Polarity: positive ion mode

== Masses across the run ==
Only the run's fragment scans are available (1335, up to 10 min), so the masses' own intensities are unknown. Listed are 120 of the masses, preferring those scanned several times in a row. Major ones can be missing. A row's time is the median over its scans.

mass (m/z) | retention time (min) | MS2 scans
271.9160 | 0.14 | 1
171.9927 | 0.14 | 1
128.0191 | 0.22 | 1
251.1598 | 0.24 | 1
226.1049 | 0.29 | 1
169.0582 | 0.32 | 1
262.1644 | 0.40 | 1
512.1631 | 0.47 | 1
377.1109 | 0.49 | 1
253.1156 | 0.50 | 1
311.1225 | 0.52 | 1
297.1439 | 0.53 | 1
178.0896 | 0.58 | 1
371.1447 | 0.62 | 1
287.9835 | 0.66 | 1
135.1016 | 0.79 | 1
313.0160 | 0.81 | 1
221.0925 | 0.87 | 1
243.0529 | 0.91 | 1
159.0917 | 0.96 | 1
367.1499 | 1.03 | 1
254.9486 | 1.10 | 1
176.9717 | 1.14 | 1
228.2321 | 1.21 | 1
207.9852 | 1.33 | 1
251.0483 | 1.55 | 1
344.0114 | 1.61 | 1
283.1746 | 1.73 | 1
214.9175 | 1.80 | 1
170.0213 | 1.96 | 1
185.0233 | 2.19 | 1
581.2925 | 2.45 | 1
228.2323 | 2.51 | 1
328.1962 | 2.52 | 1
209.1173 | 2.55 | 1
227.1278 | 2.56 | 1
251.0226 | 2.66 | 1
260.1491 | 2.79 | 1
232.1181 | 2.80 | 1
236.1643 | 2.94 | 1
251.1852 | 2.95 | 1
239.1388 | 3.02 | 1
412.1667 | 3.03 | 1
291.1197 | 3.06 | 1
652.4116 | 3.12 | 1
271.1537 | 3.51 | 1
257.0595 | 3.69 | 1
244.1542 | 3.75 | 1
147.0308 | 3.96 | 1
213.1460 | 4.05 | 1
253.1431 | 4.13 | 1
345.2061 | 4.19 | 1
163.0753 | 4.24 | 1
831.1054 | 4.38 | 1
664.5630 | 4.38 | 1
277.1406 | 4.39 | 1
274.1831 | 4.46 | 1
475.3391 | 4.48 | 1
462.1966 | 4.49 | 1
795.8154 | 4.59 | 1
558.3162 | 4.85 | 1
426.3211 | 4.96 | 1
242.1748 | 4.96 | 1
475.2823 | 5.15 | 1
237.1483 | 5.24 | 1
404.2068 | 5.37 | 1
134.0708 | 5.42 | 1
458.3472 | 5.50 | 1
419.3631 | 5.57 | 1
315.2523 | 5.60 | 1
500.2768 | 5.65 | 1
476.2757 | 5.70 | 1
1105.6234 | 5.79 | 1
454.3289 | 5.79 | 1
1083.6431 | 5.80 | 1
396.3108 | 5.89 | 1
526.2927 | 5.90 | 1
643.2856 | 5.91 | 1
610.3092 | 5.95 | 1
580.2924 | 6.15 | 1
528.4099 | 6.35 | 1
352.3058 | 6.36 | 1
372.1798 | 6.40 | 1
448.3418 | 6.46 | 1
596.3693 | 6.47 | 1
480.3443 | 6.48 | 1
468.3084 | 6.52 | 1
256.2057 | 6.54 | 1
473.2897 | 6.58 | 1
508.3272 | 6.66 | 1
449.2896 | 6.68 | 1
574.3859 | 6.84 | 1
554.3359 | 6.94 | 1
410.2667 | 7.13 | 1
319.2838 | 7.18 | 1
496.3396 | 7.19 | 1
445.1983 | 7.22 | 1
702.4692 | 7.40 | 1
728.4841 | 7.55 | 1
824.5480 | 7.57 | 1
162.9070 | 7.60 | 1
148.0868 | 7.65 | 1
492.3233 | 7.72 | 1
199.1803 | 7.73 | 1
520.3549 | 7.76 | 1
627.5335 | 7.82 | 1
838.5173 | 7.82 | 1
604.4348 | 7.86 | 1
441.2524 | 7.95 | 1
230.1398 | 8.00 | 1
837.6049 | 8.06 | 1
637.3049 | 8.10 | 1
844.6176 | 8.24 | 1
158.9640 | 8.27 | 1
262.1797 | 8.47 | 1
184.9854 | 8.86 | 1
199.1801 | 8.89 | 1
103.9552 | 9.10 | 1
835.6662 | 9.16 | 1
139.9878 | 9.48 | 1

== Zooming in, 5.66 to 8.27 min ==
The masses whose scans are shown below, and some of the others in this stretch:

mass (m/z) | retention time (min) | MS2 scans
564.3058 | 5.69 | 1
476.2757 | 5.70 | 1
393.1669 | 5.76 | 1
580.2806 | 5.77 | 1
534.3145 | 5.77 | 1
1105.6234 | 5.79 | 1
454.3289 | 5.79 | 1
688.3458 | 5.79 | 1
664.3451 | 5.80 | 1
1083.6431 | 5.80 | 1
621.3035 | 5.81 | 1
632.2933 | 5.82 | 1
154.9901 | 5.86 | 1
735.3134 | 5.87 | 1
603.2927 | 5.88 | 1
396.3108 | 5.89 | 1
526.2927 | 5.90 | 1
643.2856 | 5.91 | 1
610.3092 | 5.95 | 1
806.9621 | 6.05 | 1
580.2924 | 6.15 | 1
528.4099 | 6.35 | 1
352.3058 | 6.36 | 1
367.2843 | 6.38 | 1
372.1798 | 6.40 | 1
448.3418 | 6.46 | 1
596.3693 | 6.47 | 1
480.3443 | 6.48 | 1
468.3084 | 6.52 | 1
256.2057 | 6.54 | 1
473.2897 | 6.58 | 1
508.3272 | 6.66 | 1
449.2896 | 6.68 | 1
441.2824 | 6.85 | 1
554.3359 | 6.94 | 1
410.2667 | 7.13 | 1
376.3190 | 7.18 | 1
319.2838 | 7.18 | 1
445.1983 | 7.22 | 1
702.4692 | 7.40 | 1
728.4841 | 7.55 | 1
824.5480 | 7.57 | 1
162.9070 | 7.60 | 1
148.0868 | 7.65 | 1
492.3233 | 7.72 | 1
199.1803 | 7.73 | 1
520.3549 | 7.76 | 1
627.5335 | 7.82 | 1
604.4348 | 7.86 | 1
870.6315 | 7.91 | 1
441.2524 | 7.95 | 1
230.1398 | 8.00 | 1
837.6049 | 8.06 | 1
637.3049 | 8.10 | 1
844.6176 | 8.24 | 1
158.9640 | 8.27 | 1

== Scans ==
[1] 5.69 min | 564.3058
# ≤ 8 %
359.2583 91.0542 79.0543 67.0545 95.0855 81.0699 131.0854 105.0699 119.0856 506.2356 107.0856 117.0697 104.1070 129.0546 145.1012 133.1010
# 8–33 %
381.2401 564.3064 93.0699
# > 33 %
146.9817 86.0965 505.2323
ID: Mass differences fit C3H9N to 505.2323. Fragment formulas: 146.9817 C2H5NaO4P+, 86.0965 C5H12N+. Probably LPC 20:5, C28H48NO7P, as [M+Na]+.

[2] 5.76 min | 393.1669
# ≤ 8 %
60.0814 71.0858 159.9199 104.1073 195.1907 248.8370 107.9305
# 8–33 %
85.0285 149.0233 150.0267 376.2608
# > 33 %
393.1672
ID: Best ion formula, uncertain: C22H26NaO5+. This ion alone may not settle the call.

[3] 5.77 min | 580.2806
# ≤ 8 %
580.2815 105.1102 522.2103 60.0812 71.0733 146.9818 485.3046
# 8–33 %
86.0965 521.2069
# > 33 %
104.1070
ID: Appears at about the same time as scan 1, and together they fit one molecule, C28H48NO7P, as [M+Na]+ there and [M+K]+ here. Mass differences fit C3H9N to 521.2069. Fragment formulas: 521.2069 C25H39KO7P+, 104.1070 C5H14NO+, 86.0965 C5H12N+. A weak lead: LPC 20:5, C28H48NO7P, [M+K]+.

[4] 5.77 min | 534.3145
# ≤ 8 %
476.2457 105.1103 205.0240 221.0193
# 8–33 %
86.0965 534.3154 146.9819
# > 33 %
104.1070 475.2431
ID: Assigned product ions: 475.2431 C21H41NaO8P+, 146.9819 C2H5NaO4P+, 104.1070 C5H14NO+, 86.0965 C5H12N+. A weak lead: LPC 16:0;O, C24H50NO8P, [M+Na]+.

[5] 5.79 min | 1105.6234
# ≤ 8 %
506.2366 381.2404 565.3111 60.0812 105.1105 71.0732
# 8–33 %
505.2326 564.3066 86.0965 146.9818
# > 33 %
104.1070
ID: Fragment formulas: 146.9818 C2H5NaO4P+, 104.1070 C5H14NO+, 86.0965 C5H12N+. Best ion formula, uncertain: C56H96N2NaO14P2+.

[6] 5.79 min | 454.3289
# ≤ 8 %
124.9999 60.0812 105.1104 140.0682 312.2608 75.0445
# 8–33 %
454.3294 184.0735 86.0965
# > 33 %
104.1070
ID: Probably LPC O-14:0, C22H48NO6P, as [M+H]+.

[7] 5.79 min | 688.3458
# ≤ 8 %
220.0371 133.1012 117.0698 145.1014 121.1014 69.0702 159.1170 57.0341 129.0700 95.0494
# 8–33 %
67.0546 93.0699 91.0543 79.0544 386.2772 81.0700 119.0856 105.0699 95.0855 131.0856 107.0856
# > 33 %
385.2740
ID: Fragment formulas: 385.2740 C25H37O3+, 67.0546 C5H7+. Best ion formula, uncertain: C33H55NO12P+.

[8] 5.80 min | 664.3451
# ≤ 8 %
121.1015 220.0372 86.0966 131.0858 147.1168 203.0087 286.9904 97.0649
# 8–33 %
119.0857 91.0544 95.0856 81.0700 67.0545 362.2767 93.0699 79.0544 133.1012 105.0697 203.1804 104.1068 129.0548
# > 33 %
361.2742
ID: Fragments: 361.2742 C23H37O3+, 119.0857 C9H11+, 91.0544 C7H7+. Best ion formula, uncertain: C31H55NO12P+.

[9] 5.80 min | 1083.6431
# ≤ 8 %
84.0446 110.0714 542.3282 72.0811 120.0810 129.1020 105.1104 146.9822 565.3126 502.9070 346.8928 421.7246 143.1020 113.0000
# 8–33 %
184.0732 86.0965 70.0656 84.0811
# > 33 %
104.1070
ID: A weak lead: LPC 20:5, C28H48NO7P, [2M+H]+. This ion alone may not settle the call.

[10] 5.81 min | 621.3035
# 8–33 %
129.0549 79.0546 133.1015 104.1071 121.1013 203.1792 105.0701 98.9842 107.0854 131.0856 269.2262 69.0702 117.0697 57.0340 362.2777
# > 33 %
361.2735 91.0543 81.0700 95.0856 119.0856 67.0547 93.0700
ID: Fragments: 361.2735 C23H37O3+, 91.0543 C7H7+, 81.0700 C6H9+. A weak lead: LPI 20:4, C29H49O12P, [M+H]+.

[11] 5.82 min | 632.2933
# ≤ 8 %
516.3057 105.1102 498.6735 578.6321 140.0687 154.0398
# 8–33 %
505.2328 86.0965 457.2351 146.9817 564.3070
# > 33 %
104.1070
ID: Small ions: 104.1070 C5H14NO+, 86.0965 C5H12N+. Often a marker: 104.1070 (choline), 86.0965 (leucine or isoleucine immonium); isomers are possible. No formula scored well. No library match.

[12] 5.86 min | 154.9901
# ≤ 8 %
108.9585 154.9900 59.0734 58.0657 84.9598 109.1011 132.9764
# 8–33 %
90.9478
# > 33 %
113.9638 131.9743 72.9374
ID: Likely inorganic or metal-containing ion.

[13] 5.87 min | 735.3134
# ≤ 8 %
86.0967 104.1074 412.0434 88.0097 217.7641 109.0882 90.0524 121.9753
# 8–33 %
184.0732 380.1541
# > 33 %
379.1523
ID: Tentative formulas, best first: C27H51N4O19+, score 0.12. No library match.

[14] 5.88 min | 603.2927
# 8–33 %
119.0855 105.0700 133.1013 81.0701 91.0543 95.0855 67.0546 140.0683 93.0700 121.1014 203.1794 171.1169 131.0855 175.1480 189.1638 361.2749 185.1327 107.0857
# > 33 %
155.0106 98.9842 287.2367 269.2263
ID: Comes out with scan 10, and together they fit one molecule, C29H49O12P, as [M+H]+ there and [M+H-H2O]+ here. The ion is then C29H48O11P+.

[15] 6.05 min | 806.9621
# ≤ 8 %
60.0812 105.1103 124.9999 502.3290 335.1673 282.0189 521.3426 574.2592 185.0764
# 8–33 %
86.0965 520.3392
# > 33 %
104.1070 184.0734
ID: Small ions: 104.1070 C5H14NO+, 86.0965 C5H12N+, 60.0812 C3H10N+. Often a marker: 104.1070 (choline); isomers are possible. No formula scored well. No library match.

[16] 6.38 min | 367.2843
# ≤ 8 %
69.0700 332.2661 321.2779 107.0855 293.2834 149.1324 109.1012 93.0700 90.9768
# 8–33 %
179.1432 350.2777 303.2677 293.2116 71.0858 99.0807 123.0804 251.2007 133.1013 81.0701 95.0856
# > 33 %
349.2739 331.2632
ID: Assigned product ions: 349.2739 C22H37O3+, 331.2632 C22H35O2+, 179.1432 C12H19O+. Ion C22H39O4+, likely [M+H]+ of C22H38O4; structure open.

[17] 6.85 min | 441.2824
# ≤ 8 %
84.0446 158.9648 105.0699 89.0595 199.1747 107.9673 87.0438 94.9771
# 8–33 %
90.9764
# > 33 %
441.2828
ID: Best ion formula, uncertain: C22H42NaO7+. This ion alone may not settle the call.

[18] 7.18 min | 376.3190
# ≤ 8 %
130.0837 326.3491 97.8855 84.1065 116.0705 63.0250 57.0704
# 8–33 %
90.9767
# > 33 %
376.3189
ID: Small ions: 116.0705 C5H10NO2+, 57.0704 C4H9+. No formula scored well. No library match.

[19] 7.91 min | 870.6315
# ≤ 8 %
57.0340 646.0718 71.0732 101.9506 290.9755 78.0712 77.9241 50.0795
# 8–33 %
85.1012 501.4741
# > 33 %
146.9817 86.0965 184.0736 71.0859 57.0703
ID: Small ions: 86.0965 C5H12N+, 85.1012 C6H13+, 71.0859 C5H11+, 57.0703 C4H9+, 57.0340 C3H5O+. No formula scored well. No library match.

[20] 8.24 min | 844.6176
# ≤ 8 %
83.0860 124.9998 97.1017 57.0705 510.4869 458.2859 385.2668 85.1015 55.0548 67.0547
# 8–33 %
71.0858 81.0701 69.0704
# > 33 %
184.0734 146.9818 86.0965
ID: Small ions: 86.0965 C5H12N+, 83.0860 C6H11+, 81.0701 C6H9+, 71.0858 C5H11+, 69.0704 C5H9+. No formula scored well. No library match.

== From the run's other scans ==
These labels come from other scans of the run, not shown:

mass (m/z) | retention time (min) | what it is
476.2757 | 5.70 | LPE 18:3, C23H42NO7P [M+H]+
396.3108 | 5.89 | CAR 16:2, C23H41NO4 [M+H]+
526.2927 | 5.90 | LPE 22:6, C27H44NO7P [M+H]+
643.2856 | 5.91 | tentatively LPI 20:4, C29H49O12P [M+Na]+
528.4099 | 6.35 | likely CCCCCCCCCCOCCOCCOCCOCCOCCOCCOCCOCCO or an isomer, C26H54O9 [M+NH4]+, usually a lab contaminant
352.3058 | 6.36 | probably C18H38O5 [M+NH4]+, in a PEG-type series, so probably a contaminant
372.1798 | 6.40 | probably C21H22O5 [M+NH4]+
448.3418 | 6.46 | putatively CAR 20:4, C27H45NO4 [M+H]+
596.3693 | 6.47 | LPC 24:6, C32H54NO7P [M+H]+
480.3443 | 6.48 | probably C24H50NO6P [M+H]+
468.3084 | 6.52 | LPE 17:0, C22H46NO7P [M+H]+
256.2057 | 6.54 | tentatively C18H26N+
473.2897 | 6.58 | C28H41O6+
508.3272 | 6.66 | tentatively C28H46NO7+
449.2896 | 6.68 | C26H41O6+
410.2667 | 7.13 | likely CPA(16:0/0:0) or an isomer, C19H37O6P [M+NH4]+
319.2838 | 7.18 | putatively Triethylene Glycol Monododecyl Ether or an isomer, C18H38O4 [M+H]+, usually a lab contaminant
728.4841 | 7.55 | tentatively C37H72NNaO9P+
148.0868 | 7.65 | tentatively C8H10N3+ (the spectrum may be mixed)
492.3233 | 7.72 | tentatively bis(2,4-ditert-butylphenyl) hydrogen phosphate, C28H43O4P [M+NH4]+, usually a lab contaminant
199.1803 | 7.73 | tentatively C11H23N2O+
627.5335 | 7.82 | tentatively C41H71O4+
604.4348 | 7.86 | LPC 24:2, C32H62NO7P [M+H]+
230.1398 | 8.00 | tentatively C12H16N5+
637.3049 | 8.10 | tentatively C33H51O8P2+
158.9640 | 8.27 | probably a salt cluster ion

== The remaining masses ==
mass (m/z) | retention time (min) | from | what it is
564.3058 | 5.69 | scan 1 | likely LPC 20:5, C28H48NO7P [M+Na]+
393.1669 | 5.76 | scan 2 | tentatively C22H26NaO5+
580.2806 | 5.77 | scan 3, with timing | probably [M+K]+ of the molecule that gives 564.3058 (likely LPC 20:5)
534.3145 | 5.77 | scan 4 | tentatively LPC 16:0;O, C24H50NO8P [M+Na]+
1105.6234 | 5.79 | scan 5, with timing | probably [2M+Na]+ of the molecule that gives 1083.6431 (tentatively LPC 20:5)
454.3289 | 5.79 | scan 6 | likely LPC O-14:0, C22H48NO6P [M+H]+
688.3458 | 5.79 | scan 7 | tentatively C33H55NO12P+
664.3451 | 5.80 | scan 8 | tentatively C31H55NO12P+
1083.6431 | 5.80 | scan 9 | tentatively LPC 20:5, C28H48NO7P [2M+H]+
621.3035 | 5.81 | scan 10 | tentatively LPI 20:4, C29H49O12P [M+H]+
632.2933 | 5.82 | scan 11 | not assigned
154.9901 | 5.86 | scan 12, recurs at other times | probably an inorganic or metal-containing ion (perhaps background, or a peak's tail)
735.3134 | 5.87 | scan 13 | not assigned
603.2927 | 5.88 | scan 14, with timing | probably [M+H-H2O]+ of the molecule that gives 621.3035 (tentatively LPI 20:4)
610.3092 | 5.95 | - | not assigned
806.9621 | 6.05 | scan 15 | not assigned
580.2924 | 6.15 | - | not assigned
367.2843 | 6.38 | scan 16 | probably C22H38O4 [M+H]+
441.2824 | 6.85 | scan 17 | tentatively C22H42NaO7+
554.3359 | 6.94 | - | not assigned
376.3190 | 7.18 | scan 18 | not assigned
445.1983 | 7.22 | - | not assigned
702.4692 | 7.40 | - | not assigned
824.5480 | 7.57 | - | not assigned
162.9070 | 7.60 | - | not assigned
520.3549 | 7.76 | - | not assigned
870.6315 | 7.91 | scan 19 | not assigned
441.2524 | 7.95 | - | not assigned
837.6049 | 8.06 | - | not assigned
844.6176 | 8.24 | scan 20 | not assigned

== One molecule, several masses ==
- At 5.69 min, 2 masses probably come from one molecule, likely LPC 20:5 (C28H48NO7P): 564.3058 [M+Na]+ and 580.2806 [M+K]+.
- At 5.80 min, 2 masses probably come from one molecule, tentatively LPC 20:5 (C28H48NO7P): 1083.6431 [2M+H]+ and 1105.6234 [2M+Na]+.
- At 5.81 min, 2 masses probably come from one molecule, tentatively LPI 20:4 (C29H49O12P): 621.3035 [M+H]+ and 603.2927 [M+H-H2O]+.